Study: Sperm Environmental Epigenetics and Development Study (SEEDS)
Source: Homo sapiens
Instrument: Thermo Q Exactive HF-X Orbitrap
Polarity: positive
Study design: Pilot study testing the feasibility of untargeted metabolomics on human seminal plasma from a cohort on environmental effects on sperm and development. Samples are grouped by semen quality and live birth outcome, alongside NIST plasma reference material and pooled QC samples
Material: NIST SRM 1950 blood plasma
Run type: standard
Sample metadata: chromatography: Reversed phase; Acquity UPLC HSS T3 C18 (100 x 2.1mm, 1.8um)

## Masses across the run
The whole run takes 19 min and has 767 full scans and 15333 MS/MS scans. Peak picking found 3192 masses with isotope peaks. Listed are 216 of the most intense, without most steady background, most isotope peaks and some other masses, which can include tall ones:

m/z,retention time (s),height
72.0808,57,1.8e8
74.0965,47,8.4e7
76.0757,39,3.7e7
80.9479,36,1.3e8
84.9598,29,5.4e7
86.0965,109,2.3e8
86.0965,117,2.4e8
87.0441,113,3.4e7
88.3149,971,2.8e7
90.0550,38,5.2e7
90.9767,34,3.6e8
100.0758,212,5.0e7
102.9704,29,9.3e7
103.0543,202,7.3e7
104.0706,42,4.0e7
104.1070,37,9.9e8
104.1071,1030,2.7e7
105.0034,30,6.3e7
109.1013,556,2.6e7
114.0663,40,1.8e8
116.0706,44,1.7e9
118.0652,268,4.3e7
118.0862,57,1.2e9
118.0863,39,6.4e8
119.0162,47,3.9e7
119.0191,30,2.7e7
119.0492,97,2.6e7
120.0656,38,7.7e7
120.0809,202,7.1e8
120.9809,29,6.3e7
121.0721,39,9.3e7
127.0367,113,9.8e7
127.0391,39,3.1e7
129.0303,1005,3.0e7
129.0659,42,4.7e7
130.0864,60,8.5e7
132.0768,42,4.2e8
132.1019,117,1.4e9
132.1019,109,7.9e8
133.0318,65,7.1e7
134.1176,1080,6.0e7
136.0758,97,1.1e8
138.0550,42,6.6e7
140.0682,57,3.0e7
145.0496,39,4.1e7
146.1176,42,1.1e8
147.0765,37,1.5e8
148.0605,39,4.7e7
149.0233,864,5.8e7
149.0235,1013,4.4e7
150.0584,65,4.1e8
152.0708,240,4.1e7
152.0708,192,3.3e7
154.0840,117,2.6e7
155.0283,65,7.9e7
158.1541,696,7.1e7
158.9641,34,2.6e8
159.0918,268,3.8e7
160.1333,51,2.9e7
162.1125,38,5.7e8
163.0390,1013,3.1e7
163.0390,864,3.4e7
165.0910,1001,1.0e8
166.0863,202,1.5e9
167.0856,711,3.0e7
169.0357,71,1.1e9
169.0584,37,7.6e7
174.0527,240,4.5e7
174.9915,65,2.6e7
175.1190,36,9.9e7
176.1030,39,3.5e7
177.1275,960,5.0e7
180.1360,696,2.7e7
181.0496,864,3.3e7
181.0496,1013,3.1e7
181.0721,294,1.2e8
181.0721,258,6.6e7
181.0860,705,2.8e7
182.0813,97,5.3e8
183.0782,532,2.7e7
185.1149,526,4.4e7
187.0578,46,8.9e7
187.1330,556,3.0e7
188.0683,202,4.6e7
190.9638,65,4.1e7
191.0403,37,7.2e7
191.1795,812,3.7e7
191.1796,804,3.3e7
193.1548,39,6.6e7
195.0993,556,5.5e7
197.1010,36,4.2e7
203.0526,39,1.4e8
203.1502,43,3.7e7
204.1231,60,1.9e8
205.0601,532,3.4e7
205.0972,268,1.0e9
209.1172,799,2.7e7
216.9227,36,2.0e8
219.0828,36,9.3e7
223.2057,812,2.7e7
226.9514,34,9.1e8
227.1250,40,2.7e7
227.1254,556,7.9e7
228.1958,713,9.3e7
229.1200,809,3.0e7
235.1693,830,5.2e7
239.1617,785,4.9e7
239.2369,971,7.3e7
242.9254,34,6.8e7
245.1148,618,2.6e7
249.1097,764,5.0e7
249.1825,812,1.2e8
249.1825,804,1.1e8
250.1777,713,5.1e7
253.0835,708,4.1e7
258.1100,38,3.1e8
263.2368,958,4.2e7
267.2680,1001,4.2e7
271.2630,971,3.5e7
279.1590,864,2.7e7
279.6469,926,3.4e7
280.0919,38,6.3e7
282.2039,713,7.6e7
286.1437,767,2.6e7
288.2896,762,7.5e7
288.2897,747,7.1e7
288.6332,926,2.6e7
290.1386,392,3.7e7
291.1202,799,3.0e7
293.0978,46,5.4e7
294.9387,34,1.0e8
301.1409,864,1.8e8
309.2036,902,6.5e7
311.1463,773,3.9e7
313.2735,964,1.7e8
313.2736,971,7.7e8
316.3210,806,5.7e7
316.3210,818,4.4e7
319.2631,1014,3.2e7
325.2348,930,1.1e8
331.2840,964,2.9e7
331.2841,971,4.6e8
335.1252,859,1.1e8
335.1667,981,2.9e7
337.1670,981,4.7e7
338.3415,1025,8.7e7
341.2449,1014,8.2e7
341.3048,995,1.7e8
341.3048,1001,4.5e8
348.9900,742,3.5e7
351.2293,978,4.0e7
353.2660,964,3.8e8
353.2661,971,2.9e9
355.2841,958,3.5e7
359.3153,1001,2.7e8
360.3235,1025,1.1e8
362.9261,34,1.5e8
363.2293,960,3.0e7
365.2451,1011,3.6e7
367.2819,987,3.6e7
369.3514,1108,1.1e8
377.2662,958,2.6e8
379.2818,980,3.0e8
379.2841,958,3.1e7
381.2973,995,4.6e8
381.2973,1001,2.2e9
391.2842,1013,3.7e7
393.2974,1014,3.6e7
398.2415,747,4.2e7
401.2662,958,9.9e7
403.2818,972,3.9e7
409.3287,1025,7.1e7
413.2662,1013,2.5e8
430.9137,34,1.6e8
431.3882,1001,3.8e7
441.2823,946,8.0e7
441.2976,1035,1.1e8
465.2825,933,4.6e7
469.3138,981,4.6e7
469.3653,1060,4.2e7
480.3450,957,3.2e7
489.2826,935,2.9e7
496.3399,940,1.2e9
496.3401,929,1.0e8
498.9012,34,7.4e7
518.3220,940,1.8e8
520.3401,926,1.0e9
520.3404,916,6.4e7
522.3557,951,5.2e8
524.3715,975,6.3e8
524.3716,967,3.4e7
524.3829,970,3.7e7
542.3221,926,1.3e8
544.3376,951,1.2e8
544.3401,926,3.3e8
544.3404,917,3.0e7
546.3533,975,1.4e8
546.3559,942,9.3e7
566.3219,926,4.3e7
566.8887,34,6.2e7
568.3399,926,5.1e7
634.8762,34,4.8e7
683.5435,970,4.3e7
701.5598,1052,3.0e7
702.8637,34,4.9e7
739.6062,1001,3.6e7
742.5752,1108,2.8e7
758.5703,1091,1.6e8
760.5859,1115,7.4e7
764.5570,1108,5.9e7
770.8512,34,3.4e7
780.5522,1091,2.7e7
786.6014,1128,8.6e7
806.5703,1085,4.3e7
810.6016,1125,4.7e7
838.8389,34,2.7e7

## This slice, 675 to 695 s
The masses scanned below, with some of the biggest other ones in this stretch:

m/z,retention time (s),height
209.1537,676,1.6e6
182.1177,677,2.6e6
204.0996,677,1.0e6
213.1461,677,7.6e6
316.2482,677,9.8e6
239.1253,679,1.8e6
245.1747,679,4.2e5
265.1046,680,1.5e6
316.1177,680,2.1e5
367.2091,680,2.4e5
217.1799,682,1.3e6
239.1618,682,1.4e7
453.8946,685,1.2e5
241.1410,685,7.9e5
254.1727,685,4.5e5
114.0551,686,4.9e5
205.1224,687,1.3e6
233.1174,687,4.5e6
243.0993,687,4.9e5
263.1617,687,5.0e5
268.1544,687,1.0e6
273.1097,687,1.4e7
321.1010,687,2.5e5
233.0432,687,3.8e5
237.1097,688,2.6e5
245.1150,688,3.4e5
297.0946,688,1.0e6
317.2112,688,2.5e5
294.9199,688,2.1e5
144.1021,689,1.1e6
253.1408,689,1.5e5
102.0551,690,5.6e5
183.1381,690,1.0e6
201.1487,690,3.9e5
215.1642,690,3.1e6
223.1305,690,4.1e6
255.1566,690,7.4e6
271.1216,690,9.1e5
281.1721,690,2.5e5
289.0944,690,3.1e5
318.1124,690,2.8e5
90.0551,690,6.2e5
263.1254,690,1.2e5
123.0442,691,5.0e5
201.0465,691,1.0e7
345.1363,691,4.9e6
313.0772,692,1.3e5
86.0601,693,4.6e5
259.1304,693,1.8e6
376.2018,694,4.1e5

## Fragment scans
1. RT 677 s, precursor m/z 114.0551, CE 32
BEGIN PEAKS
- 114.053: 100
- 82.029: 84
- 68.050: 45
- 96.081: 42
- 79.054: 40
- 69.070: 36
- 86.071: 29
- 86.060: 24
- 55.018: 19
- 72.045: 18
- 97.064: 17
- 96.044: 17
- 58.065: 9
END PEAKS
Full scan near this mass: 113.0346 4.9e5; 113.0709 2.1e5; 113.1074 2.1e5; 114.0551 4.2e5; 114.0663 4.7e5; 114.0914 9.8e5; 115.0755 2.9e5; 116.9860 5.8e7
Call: Likely formula C5H7NO2 ([M+H]+, ion C5H8NO2+). Confidence 0.97.
Annotated peaks: m/z 55.018 C3H3O+ loss of C2H5NO; m/z 58.065 C3H8N+ loss of C2O2; m/z 68.050 C4H6N+ loss of CH2O2; m/z 72.045 C3H6NO+ loss of C2H2O; m/z 82.029 C4H4NO+ loss of CH4O; m/z 86.060 C4H8NO+ loss of CO; m/z 96.044 C5H6NO+ loss of H2O
Structure candidates for C5H7NO2 [M+H]+, most likely first: N-Methylsuccinimide, CN1C(=O)CCC1=O (0.12); other (0.88)

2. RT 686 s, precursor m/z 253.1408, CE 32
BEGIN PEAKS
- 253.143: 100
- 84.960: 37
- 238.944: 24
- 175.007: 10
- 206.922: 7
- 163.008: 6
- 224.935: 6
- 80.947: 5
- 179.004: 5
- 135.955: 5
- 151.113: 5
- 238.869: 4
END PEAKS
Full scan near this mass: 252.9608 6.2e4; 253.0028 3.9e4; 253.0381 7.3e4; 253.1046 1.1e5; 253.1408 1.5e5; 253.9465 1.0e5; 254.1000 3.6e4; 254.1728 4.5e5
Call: Likely inorganic or metal-containing ion. Confidence 0.80. The spectrum may be mixed.

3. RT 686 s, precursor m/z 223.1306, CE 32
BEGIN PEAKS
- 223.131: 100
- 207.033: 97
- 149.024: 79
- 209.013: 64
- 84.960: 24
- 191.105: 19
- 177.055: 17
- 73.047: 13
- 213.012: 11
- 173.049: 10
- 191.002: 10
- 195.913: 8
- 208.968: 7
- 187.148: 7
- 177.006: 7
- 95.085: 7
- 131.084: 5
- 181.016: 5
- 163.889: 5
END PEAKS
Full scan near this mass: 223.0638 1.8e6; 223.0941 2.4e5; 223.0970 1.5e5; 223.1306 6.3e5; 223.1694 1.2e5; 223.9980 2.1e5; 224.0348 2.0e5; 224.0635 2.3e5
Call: Likely siloxane background ion. Confidence 0.95. The spectrum may be mixed.

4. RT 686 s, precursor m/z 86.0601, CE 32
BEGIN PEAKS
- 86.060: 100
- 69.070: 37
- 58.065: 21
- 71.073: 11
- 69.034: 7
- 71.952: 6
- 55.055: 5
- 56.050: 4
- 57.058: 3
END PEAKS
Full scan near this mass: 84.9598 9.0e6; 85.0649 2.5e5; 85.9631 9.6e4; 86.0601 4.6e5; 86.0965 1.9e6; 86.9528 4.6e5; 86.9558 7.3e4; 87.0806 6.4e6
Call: Likely formula C4H7NO ([M+H]+, ion C4H8NO+). The spectrum may be mixed.

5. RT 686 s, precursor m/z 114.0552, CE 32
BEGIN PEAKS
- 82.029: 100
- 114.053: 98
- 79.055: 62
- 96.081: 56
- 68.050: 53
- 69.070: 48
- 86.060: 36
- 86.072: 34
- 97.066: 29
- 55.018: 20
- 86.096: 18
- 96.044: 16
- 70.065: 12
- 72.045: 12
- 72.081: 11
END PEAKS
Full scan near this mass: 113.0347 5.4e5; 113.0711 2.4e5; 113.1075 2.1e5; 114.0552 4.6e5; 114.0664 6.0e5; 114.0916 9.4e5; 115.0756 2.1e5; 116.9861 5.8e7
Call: Likely formula C5H7NO2 ([M+H]+, ion C5H8NO2+). The spectrum may be mixed.

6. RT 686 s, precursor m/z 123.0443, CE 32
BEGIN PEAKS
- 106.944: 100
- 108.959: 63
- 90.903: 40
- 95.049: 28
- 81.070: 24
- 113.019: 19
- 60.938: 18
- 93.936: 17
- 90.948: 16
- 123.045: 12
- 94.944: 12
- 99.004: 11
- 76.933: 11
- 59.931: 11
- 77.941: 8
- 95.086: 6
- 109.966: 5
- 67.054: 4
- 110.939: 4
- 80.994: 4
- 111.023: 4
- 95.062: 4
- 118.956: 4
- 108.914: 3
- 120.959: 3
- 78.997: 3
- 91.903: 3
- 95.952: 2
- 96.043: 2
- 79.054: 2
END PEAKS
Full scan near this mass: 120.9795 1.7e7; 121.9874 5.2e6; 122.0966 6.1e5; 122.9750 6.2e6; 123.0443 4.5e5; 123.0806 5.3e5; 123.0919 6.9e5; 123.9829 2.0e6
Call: Best ion formula, uncertain: C7H7O2+. The call may need more than this one scan. Much of the strong signal is not assigned to this ion. The spectrum may be mixed.

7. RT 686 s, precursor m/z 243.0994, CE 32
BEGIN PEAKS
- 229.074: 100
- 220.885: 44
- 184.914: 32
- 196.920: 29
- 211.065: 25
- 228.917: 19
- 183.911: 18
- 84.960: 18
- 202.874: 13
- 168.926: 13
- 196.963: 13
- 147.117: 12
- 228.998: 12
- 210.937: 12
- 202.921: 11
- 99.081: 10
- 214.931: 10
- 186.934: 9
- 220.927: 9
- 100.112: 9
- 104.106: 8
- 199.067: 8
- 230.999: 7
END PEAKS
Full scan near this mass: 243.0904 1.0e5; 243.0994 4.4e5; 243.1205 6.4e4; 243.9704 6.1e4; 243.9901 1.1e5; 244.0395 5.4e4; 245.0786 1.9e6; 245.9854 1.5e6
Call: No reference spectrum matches. No confident formula. Low-mass fragments fit 147.117 C11H15+, 100.112 C6H14N+, 99.081 C6H11O+.

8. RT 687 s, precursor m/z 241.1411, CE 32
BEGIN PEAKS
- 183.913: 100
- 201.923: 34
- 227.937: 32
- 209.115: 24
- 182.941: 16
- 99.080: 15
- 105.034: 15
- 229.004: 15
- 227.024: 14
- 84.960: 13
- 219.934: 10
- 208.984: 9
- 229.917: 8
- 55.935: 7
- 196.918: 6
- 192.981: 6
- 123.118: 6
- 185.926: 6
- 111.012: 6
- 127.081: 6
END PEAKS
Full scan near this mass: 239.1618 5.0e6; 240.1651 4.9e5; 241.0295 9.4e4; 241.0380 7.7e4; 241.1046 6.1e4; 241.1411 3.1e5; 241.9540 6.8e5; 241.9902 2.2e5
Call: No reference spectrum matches. No confident formula. Low-mass fragments fit 99.080 C6H11O+. The spectrum may be mixed.

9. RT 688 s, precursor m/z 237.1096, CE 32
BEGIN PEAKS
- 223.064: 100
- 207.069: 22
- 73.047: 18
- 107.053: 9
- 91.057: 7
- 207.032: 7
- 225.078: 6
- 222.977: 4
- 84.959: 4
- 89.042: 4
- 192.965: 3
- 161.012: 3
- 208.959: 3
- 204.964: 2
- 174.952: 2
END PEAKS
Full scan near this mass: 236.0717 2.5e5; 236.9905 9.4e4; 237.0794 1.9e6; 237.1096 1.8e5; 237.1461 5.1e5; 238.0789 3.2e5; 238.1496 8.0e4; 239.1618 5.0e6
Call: Likely siloxane background ion. Confidence 0.95. The spectrum may be mixed.

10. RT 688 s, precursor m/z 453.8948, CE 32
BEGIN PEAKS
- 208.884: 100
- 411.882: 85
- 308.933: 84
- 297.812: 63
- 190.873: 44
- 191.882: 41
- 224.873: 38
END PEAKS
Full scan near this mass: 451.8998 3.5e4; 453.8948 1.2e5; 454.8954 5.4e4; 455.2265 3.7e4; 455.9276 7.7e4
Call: Likely inorganic or metal-containing ion. Confidence 0.80.

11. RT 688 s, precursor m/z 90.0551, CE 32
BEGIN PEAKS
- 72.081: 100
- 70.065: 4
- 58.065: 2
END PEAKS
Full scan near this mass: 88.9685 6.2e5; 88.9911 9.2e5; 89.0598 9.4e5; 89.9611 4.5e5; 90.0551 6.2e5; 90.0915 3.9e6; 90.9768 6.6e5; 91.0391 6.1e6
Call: Best ion formula, uncertain: C3H8NO2+. Much of the strong signal is not assigned to this ion. The spectrum may be mixed.

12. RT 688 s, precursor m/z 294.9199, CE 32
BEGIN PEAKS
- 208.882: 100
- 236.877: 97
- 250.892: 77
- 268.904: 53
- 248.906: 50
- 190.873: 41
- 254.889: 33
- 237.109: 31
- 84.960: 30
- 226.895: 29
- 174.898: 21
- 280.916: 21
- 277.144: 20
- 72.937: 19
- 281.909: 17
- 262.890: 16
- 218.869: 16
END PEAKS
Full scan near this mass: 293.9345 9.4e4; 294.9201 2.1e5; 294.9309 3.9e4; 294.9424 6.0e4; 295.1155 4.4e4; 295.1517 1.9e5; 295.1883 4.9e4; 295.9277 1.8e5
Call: Likely inorganic or metal-containing ion. Confidence 0.80. The spectrum may be mixed.

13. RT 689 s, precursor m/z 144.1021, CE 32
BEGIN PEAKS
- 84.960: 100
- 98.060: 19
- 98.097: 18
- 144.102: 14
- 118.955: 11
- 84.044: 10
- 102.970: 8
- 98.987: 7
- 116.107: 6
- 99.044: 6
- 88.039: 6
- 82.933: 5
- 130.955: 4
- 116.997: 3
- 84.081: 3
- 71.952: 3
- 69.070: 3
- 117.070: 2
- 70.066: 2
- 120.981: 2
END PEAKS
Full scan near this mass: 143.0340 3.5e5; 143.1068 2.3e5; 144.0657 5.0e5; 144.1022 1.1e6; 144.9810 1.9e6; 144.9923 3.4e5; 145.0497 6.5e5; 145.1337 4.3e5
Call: Composition C7H14NO2+; not identified further. Much of the strong signal is not assigned to this ion.

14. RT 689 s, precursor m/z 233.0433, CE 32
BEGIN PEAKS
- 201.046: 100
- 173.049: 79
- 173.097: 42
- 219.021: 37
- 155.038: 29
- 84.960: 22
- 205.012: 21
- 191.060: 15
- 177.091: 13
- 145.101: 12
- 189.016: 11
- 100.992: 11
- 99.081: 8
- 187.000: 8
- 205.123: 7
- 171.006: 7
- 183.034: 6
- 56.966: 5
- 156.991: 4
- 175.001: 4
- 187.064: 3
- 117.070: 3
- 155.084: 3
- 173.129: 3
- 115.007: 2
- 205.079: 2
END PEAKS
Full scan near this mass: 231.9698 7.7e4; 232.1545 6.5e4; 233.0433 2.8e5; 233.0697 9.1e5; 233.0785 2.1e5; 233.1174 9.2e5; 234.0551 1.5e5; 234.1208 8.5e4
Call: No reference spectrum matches. No confident formula. The spectrum may be mixed.

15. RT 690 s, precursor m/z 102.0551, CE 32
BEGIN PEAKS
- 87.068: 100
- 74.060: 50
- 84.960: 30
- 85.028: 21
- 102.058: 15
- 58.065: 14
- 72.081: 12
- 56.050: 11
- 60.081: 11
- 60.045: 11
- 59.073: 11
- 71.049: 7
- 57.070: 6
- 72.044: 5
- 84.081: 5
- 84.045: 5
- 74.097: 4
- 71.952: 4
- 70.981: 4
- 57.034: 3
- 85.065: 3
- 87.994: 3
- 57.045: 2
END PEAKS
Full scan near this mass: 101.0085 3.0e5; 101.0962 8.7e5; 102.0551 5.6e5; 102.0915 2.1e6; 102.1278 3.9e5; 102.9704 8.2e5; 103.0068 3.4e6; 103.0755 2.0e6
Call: Likely formula C4H7NO2 ([M+H]+, ion C4H8NO2+). The spectrum may be mixed.

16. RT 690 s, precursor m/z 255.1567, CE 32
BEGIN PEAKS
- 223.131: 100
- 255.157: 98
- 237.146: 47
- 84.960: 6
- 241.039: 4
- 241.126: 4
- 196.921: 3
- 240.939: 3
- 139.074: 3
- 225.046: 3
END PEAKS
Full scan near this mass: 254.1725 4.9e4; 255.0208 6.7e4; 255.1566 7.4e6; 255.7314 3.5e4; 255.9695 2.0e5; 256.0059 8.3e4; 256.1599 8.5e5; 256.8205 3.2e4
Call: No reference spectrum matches. Ranked ion formulas (unconfirmed): C12H24NaO4+, score 0.18. Mass differences fit H2O to 237.146, CH4O to 223.131.

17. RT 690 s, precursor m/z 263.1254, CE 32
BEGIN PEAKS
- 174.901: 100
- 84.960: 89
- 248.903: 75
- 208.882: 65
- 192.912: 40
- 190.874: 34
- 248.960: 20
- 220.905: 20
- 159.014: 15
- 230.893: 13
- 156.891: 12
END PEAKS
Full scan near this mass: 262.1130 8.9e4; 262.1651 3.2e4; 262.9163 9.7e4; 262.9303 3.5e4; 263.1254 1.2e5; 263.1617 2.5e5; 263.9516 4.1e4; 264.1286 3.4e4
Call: Likely inorganic or metal-containing ion. Confidence 0.80. The spectrum may be mixed.

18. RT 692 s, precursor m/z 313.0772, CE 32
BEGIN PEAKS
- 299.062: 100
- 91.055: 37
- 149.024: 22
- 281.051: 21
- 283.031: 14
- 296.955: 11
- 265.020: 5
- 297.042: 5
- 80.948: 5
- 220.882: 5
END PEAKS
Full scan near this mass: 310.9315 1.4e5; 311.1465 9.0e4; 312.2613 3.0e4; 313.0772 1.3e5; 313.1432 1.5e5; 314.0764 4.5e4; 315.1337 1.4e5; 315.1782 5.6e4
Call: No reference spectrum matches. No confident formula. Low-mass fragments fit 91.055 C7H7+. Commonly read as 91.055 (benzyl or tropylium), though other structures fit. The spectrum may be mixed.

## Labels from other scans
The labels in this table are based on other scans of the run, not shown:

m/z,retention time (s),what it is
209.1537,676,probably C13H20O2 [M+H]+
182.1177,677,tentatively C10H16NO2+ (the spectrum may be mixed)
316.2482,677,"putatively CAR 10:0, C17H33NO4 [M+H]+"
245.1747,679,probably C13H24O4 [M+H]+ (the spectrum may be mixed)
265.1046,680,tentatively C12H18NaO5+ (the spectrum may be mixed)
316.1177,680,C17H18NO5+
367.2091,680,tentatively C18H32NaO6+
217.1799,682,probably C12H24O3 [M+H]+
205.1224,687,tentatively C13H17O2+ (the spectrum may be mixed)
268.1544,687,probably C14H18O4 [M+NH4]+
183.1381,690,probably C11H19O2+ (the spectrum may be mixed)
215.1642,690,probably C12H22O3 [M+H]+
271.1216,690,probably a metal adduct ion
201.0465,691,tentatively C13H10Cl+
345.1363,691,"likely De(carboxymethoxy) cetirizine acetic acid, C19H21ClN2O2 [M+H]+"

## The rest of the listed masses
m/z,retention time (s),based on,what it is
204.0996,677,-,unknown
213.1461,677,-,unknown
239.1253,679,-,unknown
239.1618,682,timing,probably [M+Na]+ of the molecule that gives 217.1799 (C12H24O3)
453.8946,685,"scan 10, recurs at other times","probably an inorganic or metal-containing ion (perhaps background, or a peak's tail)"
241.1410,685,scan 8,unknown
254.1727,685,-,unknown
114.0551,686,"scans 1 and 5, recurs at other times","probably C5H7NO2 [M+H]+ (perhaps background, or a peak's tail)"
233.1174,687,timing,probably [M+H-H2O]+ of the molecule that gives 268.1544 (C14H18O4)
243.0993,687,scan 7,unknown
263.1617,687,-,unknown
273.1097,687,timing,probably [M+Na]+ of the molecule that gives 268.1544 (C14H18O4)
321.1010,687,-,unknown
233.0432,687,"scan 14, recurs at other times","unknown (perhaps background, or a peak's tail)"
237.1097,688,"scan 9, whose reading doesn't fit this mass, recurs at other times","unknown (perhaps background, or a peak's tail)"
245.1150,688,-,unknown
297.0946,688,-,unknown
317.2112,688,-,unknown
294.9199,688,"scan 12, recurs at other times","probably an inorganic or metal-containing ion (perhaps background, or a peak's tail)"
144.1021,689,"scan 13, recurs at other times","probably C7H14NO2+ (the spectrum may be mixed) (perhaps background, or a peak's tail)"
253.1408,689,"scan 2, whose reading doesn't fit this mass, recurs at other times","unknown (perhaps background, or a peak's tail)"
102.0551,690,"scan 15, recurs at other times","probably C4H7NO2 [M+H]+ (the spectrum may be mixed) (perhaps background, or a peak's tail)"
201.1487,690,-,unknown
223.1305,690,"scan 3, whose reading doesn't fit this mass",unknown
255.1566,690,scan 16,unknown
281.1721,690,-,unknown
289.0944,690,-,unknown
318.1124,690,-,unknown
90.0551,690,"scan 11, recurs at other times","tentatively C3H8NO2+ (the spectrum may be mixed) (perhaps background, or a peak's tail)"
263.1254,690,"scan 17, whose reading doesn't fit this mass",unknown
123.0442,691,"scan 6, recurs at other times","tentatively C7H7O2+ (the spectrum may be mixed) (perhaps background, or a peak's tail)"
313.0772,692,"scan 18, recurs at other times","unknown (perhaps background, or a peak's tail)"
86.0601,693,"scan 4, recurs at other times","probably C4H7NO [M+H]+ (the spectrum may be mixed) (perhaps background, or a peak's tail)"
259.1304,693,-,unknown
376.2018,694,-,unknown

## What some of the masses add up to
- At 682 s, 2 masses probably come from one molecule, C12H24O3: 217.1799 [M+H]+ and 239.1618 [M+Na]+.
- At 687 s, 3 masses probably come from one molecule, C14H18O4: 268.1544 [M+NH4]+, 273.1097 [M+Na]+ and 233.1174 [M+H-H2O]+.